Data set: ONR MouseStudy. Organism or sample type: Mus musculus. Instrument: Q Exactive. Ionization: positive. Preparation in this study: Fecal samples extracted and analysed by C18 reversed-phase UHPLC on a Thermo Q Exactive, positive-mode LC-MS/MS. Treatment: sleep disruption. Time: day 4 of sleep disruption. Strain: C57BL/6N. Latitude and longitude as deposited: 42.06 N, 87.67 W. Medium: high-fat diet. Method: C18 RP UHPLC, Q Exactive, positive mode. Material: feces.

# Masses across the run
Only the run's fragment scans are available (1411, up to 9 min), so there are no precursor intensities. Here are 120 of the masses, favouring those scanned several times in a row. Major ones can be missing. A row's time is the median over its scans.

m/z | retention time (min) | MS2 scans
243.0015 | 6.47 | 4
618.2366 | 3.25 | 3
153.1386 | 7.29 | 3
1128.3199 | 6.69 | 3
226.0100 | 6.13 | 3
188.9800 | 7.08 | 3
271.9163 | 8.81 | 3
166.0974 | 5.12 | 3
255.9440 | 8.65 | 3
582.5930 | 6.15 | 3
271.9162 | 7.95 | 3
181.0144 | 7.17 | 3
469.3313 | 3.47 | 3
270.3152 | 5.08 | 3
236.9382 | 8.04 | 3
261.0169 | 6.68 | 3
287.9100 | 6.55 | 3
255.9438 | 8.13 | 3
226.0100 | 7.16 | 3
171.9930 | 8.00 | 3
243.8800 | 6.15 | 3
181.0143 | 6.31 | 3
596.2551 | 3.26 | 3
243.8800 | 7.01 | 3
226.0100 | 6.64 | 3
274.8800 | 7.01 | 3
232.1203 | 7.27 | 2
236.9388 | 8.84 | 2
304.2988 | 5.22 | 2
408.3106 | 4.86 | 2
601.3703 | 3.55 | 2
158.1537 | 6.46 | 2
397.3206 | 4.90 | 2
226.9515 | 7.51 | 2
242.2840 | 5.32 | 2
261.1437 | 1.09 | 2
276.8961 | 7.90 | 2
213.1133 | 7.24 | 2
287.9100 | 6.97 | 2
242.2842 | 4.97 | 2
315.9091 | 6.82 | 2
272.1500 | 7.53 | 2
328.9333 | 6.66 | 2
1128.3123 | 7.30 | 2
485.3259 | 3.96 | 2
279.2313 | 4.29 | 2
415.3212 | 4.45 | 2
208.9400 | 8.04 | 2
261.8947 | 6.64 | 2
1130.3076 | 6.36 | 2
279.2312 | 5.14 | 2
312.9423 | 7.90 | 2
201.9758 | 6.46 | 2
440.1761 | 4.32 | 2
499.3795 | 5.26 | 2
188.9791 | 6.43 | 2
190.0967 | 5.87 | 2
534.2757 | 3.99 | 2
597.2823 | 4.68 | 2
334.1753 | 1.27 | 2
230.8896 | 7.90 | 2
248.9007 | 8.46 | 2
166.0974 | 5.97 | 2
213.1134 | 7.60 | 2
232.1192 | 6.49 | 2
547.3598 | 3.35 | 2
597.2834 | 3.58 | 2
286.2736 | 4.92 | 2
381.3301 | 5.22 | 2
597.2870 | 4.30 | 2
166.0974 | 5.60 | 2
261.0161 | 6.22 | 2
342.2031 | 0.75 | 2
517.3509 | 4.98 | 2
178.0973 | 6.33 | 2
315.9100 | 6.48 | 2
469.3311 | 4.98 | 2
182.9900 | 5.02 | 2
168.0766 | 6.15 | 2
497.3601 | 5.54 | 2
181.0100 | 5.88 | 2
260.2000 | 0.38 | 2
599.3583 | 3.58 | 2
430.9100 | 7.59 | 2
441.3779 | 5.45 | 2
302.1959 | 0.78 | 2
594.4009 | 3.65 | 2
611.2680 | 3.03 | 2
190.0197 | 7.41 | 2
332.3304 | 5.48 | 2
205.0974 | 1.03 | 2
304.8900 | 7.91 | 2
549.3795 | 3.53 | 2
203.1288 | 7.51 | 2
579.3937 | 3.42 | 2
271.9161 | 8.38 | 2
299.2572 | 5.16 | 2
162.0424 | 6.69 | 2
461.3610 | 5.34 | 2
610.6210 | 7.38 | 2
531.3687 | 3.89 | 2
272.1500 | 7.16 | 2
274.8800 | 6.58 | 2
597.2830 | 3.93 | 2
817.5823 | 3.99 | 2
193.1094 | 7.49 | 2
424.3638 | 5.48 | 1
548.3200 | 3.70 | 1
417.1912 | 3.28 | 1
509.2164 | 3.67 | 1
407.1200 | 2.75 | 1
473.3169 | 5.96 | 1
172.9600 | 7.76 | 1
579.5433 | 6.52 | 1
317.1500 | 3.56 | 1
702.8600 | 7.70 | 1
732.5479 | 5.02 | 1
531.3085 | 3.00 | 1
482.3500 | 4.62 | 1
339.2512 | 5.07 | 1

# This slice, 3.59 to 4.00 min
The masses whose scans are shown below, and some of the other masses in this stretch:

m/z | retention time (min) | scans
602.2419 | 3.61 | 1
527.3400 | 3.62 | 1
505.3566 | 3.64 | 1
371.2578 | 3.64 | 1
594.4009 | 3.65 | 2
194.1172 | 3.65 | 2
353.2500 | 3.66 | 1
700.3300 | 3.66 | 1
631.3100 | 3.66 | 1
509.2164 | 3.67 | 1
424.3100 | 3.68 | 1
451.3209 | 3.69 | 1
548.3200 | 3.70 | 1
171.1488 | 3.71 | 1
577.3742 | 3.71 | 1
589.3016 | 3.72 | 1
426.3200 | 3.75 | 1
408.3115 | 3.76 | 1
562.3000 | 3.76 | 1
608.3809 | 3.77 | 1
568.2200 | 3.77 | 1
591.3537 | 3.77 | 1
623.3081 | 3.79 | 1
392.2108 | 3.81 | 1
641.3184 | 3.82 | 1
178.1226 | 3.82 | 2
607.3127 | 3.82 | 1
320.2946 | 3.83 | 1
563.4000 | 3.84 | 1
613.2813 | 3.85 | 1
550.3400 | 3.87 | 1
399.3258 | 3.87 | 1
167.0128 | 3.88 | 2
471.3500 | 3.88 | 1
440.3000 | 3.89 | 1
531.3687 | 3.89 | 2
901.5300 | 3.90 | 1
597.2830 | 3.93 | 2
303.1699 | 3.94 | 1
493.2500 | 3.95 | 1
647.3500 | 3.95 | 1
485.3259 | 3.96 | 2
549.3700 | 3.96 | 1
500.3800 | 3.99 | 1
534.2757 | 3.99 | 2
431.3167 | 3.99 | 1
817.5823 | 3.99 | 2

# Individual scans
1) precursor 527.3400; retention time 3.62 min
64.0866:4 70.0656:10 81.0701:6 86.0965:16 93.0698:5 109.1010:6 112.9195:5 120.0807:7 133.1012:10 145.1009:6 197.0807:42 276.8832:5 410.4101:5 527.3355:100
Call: Fragments with one fitting formula: 145.1009 C11H13+, 133.1012 C10H13+, 120.0807 C8H10N+, 109.1010 C8H13+, 93.0698 C7H9+, 86.0965 C5H12N+, 81.0701 C6H9+, 70.0656 C4H8N+. Often a marker: 120.0807 (phenylalanine immonium), 86.0965 (leucine or isoleucine immonium), 70.0656 (proline immonium); isomers are possible. No formula scored well. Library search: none.

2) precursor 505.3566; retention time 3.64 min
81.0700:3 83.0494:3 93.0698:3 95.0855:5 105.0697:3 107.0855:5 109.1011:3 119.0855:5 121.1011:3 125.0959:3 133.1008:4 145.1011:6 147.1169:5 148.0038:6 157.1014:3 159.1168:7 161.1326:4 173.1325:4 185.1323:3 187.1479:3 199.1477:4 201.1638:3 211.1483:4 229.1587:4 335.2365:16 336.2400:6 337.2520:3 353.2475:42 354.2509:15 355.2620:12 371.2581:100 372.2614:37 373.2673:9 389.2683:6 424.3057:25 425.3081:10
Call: Fragments with one fitting formula: 159.1168 C12H15+, 145.1011 C11H13+, 95.0855 C7H11+. No formula scored well. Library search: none.

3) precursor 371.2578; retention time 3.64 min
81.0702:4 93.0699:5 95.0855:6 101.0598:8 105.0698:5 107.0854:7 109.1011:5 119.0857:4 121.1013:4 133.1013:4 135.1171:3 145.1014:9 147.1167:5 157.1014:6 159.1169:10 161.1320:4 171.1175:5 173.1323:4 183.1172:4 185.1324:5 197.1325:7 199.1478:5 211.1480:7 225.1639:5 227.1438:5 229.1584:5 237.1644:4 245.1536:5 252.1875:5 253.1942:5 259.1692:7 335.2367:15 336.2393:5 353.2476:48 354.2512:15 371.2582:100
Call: C24H35O3+; most likely C24H38O5 as [M+H-2H2O]+. No structure assigned. Class: Steroids and steroid derivatives.
Peak formulas, by exact mass:
  81.0702 = C6H9+
  93.0699 = C7H9+
  95.0855 = C7H11+
  101.0598 = C5H9O2+
  105.0698 = C8H9+
  107.0854 = C8H11+
  109.1011 = C8H13+
  119.0857 = C9H11+
  121.1013 = C9H13+
  133.1013 = C10H13+
  135.1171 = C10H15+
  145.1014 = C11H13+
  147.1167 = C11H15+
  157.1014 = C12H13+
  159.1169 = C12H15+
  161.1320 = C12H17+
  171.1175 = C13H15+
  173.1323 = C13H17+ (C11H18O3 lost)
  183.1172 = C14H15+ (C10H20O3 lost)
  185.1324 = C14H17+ (C10H18O3 lost)
  197.1325 = C15H17+ (C9H18O3 lost)
  199.1478 = C15H19+ (C9H16O3 lost)
  211.1480 = C16H19+ (C8H16O3 lost)
  225.1639 = C17H21+ (C7H14O3 lost)
  227.1438 = C16H19O+ (C8H16O2 lost)
  229.1584 = C16H21O+ (C8H14O2 lost)
  237.1644 = C18H21+ (C6H14O3 lost)
  245.1536 = C16H21O2+ (C8H14O lost)
  253.1942 = C19H25+ (C5H10O3 lost)
  259.1692 = C17H23O2+ (C7H12O lost)
  335.2367 = C24H31O+ (2 H2O lost)
  353.2476 = C24H33O2+ (H2O lost)
  371.2582 = C24H35O3+ (precursor)
Chance of each structure for C24H38O5 [M+H-2H2O]+:
  CC(CCC(=O)O)C1CCC2C3C(=CC(O)C12C)C1(C)CCC(O)CC1CC3O: 12%
  CC(CCC(=O)O)C1CCC2C3C(=O)C(O)C4CC(O)CCC4(C)C3CCC12C: 10%
  CC(CCC(=O)O)C1CCC2C3C(O)C=C4CC(O)CCC4(C)C3C(O)CC12C: 3%
  not listed: 75%

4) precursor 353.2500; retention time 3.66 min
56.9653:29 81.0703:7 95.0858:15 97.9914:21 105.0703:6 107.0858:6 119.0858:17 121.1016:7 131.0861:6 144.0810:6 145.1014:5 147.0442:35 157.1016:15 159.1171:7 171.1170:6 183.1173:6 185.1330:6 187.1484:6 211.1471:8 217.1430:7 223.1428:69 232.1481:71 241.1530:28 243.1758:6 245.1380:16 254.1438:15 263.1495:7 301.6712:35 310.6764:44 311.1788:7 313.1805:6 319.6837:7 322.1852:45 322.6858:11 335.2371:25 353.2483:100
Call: Ion formula probably C24H33O2+. This scan alone may not settle the call. Some main peaks are unassigned, so the spectrum may be mixed.

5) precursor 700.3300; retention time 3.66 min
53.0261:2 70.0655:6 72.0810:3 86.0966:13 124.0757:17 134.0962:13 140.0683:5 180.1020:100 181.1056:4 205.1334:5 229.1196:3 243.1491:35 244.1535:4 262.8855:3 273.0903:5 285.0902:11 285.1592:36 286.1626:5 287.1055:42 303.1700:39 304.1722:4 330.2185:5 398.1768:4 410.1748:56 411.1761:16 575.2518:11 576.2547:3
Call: Fragments with one fitting formula: 134.0962 C9H12N+, 86.0966 C5H12N+, 70.0655 C4H8N+. No formula scored well. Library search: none.

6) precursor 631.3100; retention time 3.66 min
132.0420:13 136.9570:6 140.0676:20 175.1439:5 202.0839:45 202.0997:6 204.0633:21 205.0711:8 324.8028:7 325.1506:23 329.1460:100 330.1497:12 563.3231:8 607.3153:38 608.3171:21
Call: Ion formula probably C33H44N4NaO7+.
Peak formulas, by exact mass:
  132.0420 = C6H7NNaO+
  175.1439 = C8H19N2O2+
  202.0839 = C10H13NNaO2+
  204.0633 = C9H11NNaO3+
  607.3153 = C33H43N4O7+ (HNa lost)
  608.3171 = C33H44N4O7+•
Chance of each structure for C33H44N4O7 [M+Na]+:
  CCC1=C(C)C(Cc2[nH]c(Cc3[nH]c(CC4NC(=O)C(C)=C4CCO)c(C)c3CCC(=O)O)c(CCC(=O)O)c2C)NC1=O: 25%
  not listed: 75%

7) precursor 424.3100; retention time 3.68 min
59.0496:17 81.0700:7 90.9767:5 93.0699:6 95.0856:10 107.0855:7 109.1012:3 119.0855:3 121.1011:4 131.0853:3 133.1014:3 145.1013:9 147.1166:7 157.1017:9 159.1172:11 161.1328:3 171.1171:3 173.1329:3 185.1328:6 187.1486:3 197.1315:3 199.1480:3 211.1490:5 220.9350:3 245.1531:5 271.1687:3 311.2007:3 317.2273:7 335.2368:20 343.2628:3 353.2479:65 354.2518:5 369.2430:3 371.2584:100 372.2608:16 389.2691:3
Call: Fragments with one fitting formula: 159.1172 C12H15+, 157.1017 C12H13+, 147.1166 C11H15+, 145.1013 C11H13+, 107.0855 C8H11+, 95.0856 C7H11+, 93.0699 C7H9+, 81.0700 C6H9+, 59.0496 C3H7O+. No formula scored well. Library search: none.

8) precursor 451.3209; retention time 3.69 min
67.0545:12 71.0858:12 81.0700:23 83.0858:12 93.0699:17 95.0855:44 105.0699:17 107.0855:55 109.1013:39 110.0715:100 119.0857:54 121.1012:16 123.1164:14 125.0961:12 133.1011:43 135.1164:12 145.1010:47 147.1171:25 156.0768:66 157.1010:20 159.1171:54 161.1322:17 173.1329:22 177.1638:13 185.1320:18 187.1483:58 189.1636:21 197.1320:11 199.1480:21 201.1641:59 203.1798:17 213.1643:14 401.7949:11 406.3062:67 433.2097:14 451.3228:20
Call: Ion formula probably C30H43O3+.
Peak formulas, by exact mass:
  67.0545 = C5H7+
  71.0858 = C5H11+
  81.0700 = C6H9+
  83.0858 = C6H11+
  93.0699 = C7H9+
  95.0855 = C7H11+
  105.0699 = C8H9+
  107.0855 = C8H11+
  109.1013 = C8H13+
  119.0857 = C9H11+
  121.1012 = C9H13+
  123.1164 = C9H15+
  125.0961 = C8H13O+
  133.1011 = C10H13+
  135.1164 = C10H15+
  145.1010 = C11H13+
  147.1171 = C11H15+
  157.1010 = C12H13+
  159.1171 = C12H15+
  161.1322 = C12H17+
  173.1329 = C13H17+
  177.1638 = C13H21+
  185.1320 = C14H17+
  187.1483 = C14H19+
  189.1636 = C14H21+
  197.1320 = C15H17+
  199.1480 = C15H19+
  201.1641 = C15H21+
  203.1798 = C15H23+
  213.1643 = C16H21+
  451.3228 = C30H43O3+ (precursor)

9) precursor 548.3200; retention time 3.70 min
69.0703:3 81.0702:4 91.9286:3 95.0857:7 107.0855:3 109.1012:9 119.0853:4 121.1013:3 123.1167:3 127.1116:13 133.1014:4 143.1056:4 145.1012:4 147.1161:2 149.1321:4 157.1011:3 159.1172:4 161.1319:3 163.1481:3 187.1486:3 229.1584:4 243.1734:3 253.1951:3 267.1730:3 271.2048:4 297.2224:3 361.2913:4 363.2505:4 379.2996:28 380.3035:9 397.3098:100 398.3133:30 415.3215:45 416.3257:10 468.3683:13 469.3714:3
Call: Ion formula probably C27H50NO8S+.

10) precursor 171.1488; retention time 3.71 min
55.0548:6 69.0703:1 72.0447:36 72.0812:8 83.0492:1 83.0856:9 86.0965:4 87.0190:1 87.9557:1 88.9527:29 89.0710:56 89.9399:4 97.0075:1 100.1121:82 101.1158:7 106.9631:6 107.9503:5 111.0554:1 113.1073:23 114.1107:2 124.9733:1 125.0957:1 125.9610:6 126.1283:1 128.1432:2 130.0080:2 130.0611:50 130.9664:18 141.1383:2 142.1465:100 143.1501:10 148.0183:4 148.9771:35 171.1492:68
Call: C9H19N2O+; most likely C9H18N2O as [M+H]+. No structure assigned.
Peak formulas, by exact mass:
  55.0548 = C4H7+ (C5H12N2O lost)
  72.0447 = C3H6NO+ (C6H13N lost)
  72.0812 = C4H10N+ (C5H9NO lost)
  83.0856 = C6H11+ (C3H8N2O lost)
  89.0710 = C3H9N2O+ (C6H10 lost)
  100.1121 = C6H14N+ (C3H5NO lost)
  113.1073 = C6H13N2+ (C3H6O lost)
  171.1492 = C9H19N2O+ (precursor)
Chance of each structure for C9H18N2O [M+H]+:
  2-amino-N-cyclohexylpropanamide, CC(N)C(=O)NC1CCCCC1: 24%
  1-Cyclohexyl-3-ethylurea, CCNC(=O)NC1CCCCC1: 12%
  not listed: 64%

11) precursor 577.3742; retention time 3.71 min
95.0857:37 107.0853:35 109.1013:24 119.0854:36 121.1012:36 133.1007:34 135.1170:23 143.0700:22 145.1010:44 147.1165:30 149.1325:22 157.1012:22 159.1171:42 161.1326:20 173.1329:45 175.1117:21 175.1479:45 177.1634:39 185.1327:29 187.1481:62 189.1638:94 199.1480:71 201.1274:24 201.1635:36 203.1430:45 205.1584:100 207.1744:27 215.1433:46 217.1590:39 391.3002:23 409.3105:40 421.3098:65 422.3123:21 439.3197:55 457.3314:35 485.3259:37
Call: Ion formula probably C33H53O8+.
Peak formulas, by exact mass:
  95.0857 = C7H11+
  107.0853 = C8H11+
  109.1013 = C8H13+
  119.0854 = C9H11+
  121.1012 = C9H13+
  133.1007 = C10H13+
  135.1170 = C10H15+
  143.0700 = C7H11O3+
  145.1010 = C11H13+
  147.1165 = C11H15+
  149.1325 = C11H17+
  157.1012 = C12H13+
  159.1171 = C12H15+
  161.1326 = C12H17+
  173.1329 = C13H17+
  175.1117 = C12H15O+
  175.1479 = C13H19+
  177.1634 = C13H21+
  185.1327 = C14H17+
  187.1481 = C14H19+
  189.1638 = C14H21+
  199.1480 = C15H19+
  201.1274 = C14H17O+
  201.1635 = C15H21+
  203.1430 = C14H19O+
  205.1584 = C14H21O+
  207.1744 = C14H23O+
  215.1433 = C15H19O+
  217.1590 = C15H21O+
  409.3105 = C28H41O2+ (C5H12O6 lost)
  439.3197 = C29H43O3+ (C4H10O5 lost)
  457.3314 = C29H45O4+ (C4H8O4 lost)
  485.3259 = C30H45O5+ (C3H8O3 lost)

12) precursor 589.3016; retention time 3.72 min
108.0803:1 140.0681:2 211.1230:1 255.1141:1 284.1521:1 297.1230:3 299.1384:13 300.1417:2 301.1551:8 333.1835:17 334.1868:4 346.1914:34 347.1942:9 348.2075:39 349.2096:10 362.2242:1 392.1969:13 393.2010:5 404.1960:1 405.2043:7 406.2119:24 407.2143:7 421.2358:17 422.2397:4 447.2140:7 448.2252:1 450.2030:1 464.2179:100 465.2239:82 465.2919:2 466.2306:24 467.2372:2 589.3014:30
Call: C33H41N4O6+; most likely C33H40N4O6 as [M+H]+. No structure assigned. Class: Tetrapyrroles and derivatives.
Peak formulas, by exact mass:
  299.1384 = C17H19N2O3+
  301.1551 = C17H21N2O3+
  346.1914 = C22H24N3O+
  348.2075 = C22H26N3O+
  392.1969 = C23H26N3O3+ (C10H15NO3 lost)
  406.2119 = C24H28N3O3+ (C9H13NO3 lost)
  447.2140 = C28H31O5+ (C5H10N4O lost)
  464.2179 = C26H30N3O5+ (C7H11NO lost)
  465.2239 = C26H31N3O5+•
  466.2306 = C26H32N3O5+ (C7H9NO lost)
  589.3014 = C33H41N4O6+ (precursor)
Chance of each structure for C33H40N4O6 [M+H]+:
  CC=C1C(=CC2=NC(=Cc3[nH]c(CC4NC(=O)C(CC)=C4C)c(C)c3CCC(=O)O)C(CCC(=O)O)=C2C)NC(=O)C1C (in silico): 10%
  not listed: 90%

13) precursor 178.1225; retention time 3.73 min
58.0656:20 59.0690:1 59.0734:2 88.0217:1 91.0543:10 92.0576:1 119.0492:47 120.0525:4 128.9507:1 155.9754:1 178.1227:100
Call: Composition C11H16NO+; not identified further. Class: Benzene and substituted derivatives.
Peak formulas, by exact mass:
  58.0656 = C3H8N+ (C8H8O lost)
  91.0543 = C7H7+ (C4H9NO lost)
  119.0492 = C8H7O+ (C3H9N lost)
  178.1227 = C11H16NO+ (precursor)
Chance of each structure for C11H16NO [M]+:
  (3-formylphenyl)methyl-trimethylazanium, C[N+](C)(C)Cc1cccc(C=O)c1: 34%
  (2-formylphenyl)methyl-trimethylazanium, C[N+](C)(C)Cc1ccccc1C=O: 27%
  trimethyl(phenacyl)azanium, C[N+](C)(C)CC(=O)c1ccccc1: 16%
  (4-formylphenyl)methyl-trimethylazanium, C[N+](C)(C)Cc1ccc(C=O)cc1: 4%
  not listed: 19%

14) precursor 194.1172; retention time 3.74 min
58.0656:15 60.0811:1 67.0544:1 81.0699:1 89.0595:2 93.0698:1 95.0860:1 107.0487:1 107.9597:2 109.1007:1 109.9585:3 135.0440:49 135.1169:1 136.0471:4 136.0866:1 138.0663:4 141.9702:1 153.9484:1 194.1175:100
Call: C11H16NO2+; most likely C11H16NO2 as [M]+. No structure assigned.
Peak formulas, by exact mass:
  58.0656 = C3H8N+ (C8H8O2 lost)
  135.0440 = C8H7O2+ (C3H9N lost)
  194.1175 = C11H16NO2+ (precursor)
Chance of each structure for C11H16NO2 [M]+:
  (4-carboxyphenyl)methyl-trimethylazanium, C[N+](C)(C)Cc1ccc(C(=O)O)cc1: 56%
  (3-carboxyphenyl)methyl-trimethylazanium, C[N+](C)(C)Cc1cccc(C(=O)O)c1: 6%
  not listed: 38%

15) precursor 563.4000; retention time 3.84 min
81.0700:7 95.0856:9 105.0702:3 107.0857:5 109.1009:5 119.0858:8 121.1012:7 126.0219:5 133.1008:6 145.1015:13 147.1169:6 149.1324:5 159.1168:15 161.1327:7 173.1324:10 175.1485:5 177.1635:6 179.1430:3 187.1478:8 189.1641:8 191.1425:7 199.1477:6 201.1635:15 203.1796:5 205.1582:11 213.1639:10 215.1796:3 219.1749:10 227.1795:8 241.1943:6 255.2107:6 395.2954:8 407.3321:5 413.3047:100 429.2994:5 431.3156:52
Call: Fragments with one fitting formula: 173.1324 C13H17+, 161.1327 C12H17+, 159.1168 C12H15+, 149.1324 C11H17+, 147.1169 C11H15+, 145.1015 C11H13+, 133.1008 C10H13+, 121.1012 C9H13+, 119.0858 C9H11+, 109.1009 C8H13+, 107.0857 C8H11+, 95.0856 C7H11+, 81.0700 C6H9+. No formula scored well. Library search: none.

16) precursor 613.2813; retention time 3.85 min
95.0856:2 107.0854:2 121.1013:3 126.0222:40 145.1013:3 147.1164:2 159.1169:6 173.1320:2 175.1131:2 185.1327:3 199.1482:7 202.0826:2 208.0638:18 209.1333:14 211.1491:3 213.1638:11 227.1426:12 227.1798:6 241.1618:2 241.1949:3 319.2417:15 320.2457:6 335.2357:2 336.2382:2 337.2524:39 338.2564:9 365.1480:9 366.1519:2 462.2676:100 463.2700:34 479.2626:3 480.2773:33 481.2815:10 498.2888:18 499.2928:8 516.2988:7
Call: Tentatively 3-Sulfocholyltaurine, CC(CCC(=O)NCCS(=O)(=O)O)C1CCC2C3C(O)CC4CC(OS(=O)(=O)O)CCC4(C)C3CC(O)C12C or a related isomer (C26H45NO10S2, [M+NH4]+). Class: Steroids and steroid derivatives.
Peak formulas, by exact mass:
  126.0222 = C2H8NO3S+
  159.1169 = C12H15+
  199.1482 = C15H19+
  208.0638 = C7H14NO4S+
  213.1638 = C16H21+
  227.1426 = C16H19O+
  227.1798 = C17H23+
  480.2773 = C22H42NO10+ (C4H7NS2 lost)
  498.2888 = C23H48NO6S2+ (C3HNO4 lost)
  516.2988 = C26H46NO7S+ (H3NO3S lost)
Chance of each structure for C26H45NO10S2 [M+NH4]+:
  3-Sulfocholyltaurine, CC(CCC(=O)NCCS(=O)(=O)O)C1CCC2C3C(O)CC4CC(OS(=O)(=O)O)CCC4(C)C3CC(O)C12C: 28%
  CC(CCC(=O)NCCS(=O)(=O)O)C1CCC2C3C(OS(=O)(=O)O)CC4CC(O)CCC4(C)C3CC(O)C12C: 14%
  CC(CCC(=O)NCCS(=O)(=O)O)C1CCC2C3C(O)CC4CC(O)CCC4(C)C3CC(OS(=O)(=O)O)C12C (in silico): 3%
  not listed: 55%

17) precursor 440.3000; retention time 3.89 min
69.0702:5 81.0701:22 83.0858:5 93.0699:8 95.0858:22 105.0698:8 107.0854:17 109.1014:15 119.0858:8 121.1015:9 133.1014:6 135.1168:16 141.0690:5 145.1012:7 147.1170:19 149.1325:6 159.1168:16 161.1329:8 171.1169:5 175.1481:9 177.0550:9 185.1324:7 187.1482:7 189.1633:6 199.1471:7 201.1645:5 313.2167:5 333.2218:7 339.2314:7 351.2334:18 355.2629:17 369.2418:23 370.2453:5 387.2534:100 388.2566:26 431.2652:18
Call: C24H42NO6+; most likely C24H38O6 as [M+NH4]+. No structure assigned. Class: Steroids and steroid derivatives.
Peak formulas, by exact mass:
  69.0702 = C5H9+
  81.0701 = C6H9+
  83.0858 = C6H11+
  93.0699 = C7H9+
  95.0858 = C7H11+
  105.0698 = C8H9+
  107.0854 = C8H11+
  109.1014 = C8H13+
  119.0858 = C9H11+
  121.1015 = C9H13+
  133.1014 = C10H13+
  135.1168 = C10H15+
  141.0690 = C11H9+
  145.1012 = C11H13+
  147.1170 = C11H15+
  149.1325 = C11H17+
  159.1168 = C12H15+
  161.1329 = C12H17+
  171.1169 = C13H15+
  175.1481 = C13H19+
  177.0550 = C10H9O3+
  185.1324 = C14H17+
  187.1482 = C14H19+
  189.1633 = C14H21+
  199.1471 = C15H19+
  201.1645 = C15H21+
  313.2167 = C21H29O2+
  339.2314 = C23H31O2+
  351.2334 = C24H31O2+
  369.2418 = C24H33O3+
  387.2534 = C24H35O4+ (2 H2O + NH3 lost)
Chance of each structure for C24H38O6 [M+NH4]+:
  CC(CCC(=O)O)C1CCC2C3C(O)CC4CC(O)CCC4(C)C3CC(=O)OC12C: 23%
  CC(CCC(=O)O)C1CCC2C3C(O)CC4CC(O)CCC4(C)C3(O)CC(=O)C12C: 12%
  not listed: 65%

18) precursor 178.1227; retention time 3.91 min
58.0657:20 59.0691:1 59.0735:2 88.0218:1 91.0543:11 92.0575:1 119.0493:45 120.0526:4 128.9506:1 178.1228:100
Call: Composition C11H16NO+; not identified further. Class: Benzene and substituted derivatives.
Peak formulas, by exact mass:
  58.0657 = C3H8N+ (C8H8O lost)
  91.0543 = C7H7+ (C4H9NO lost)
  119.0493 = C8H7O+ (C3H9N lost)
  178.1228 = C11H16NO+ (precursor)
Chance of each structure for C11H16NO [M]+:
  (3-formylphenyl)methyl-trimethylazanium, C[N+](C)(C)Cc1cccc(C=O)c1: 34%
  (2-formylphenyl)methyl-trimethylazanium, C[N+](C)(C)Cc1ccccc1C=O: 27%
  trimethyl(phenacyl)azanium, C[N+](C)(C)CC(=O)c1ccccc1: 16%
  (4-formylphenyl)methyl-trimethylazanium, C[N+](C)(C)Cc1ccc(C=O)cc1: 4%
  not listed: 19%

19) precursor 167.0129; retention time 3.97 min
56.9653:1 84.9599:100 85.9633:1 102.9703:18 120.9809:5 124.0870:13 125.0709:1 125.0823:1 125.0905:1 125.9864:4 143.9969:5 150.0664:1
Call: Likely inorganic or metal-containing ion.

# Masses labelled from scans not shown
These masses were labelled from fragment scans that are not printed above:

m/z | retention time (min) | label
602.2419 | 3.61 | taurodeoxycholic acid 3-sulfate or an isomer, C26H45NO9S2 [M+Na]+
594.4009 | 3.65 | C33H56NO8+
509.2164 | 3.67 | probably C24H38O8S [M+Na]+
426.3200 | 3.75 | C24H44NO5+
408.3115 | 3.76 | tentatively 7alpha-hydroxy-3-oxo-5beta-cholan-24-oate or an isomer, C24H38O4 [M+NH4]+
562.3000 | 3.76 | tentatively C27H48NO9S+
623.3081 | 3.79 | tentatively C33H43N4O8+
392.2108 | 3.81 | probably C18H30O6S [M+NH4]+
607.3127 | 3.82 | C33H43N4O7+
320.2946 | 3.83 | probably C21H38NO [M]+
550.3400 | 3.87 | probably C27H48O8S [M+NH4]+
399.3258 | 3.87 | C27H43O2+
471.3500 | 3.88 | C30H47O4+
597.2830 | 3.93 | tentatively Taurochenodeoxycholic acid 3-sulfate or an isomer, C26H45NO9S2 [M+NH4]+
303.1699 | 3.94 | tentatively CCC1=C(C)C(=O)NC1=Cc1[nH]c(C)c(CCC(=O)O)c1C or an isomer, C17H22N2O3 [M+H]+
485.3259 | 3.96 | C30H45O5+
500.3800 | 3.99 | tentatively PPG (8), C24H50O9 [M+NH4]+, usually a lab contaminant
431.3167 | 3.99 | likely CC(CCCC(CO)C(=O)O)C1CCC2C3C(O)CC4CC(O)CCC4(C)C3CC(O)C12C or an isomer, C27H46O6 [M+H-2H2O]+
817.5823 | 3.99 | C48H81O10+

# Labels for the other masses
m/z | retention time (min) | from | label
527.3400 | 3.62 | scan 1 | unlabelled
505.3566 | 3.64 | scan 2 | unlabelled
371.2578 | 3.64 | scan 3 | probably C24H38O5 [M+H-2H2O]+
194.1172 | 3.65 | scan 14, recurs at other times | probably C11H16NO2 [M]+ (perhaps background, or a peak's tail)
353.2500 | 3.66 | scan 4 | tentatively C24H33O2+ (the spectrum may be mixed)
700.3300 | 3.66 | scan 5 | unlabelled
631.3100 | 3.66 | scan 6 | tentatively C33H44N4NaO7+
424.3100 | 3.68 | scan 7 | unlabelled
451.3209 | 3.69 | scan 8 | tentatively C30H43O3+
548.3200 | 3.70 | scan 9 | tentatively C27H50NO8S+
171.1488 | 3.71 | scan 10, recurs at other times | probably C9H18N2O [M+H]+ (perhaps background, or a peak's tail)
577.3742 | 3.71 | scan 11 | tentatively C33H53O8+
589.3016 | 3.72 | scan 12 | probably C33H40N4O6 [M+H]+
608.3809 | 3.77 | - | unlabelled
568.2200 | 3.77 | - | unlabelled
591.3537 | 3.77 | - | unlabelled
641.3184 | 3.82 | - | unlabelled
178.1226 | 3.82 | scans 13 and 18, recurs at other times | C11H16NO+ (perhaps background, or a peak's tail)
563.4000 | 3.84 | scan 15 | unlabelled
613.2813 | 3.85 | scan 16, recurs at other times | tentatively 3-Sulfocholyltaurine or an isomer, C26H45NO10S2 [M+NH4]+ (perhaps background, or a peak's tail)
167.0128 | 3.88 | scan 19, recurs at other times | probably an inorganic or metal-containing ion (perhaps background, or a peak's tail)
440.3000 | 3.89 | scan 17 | probably C24H38O6 [M+NH4]+
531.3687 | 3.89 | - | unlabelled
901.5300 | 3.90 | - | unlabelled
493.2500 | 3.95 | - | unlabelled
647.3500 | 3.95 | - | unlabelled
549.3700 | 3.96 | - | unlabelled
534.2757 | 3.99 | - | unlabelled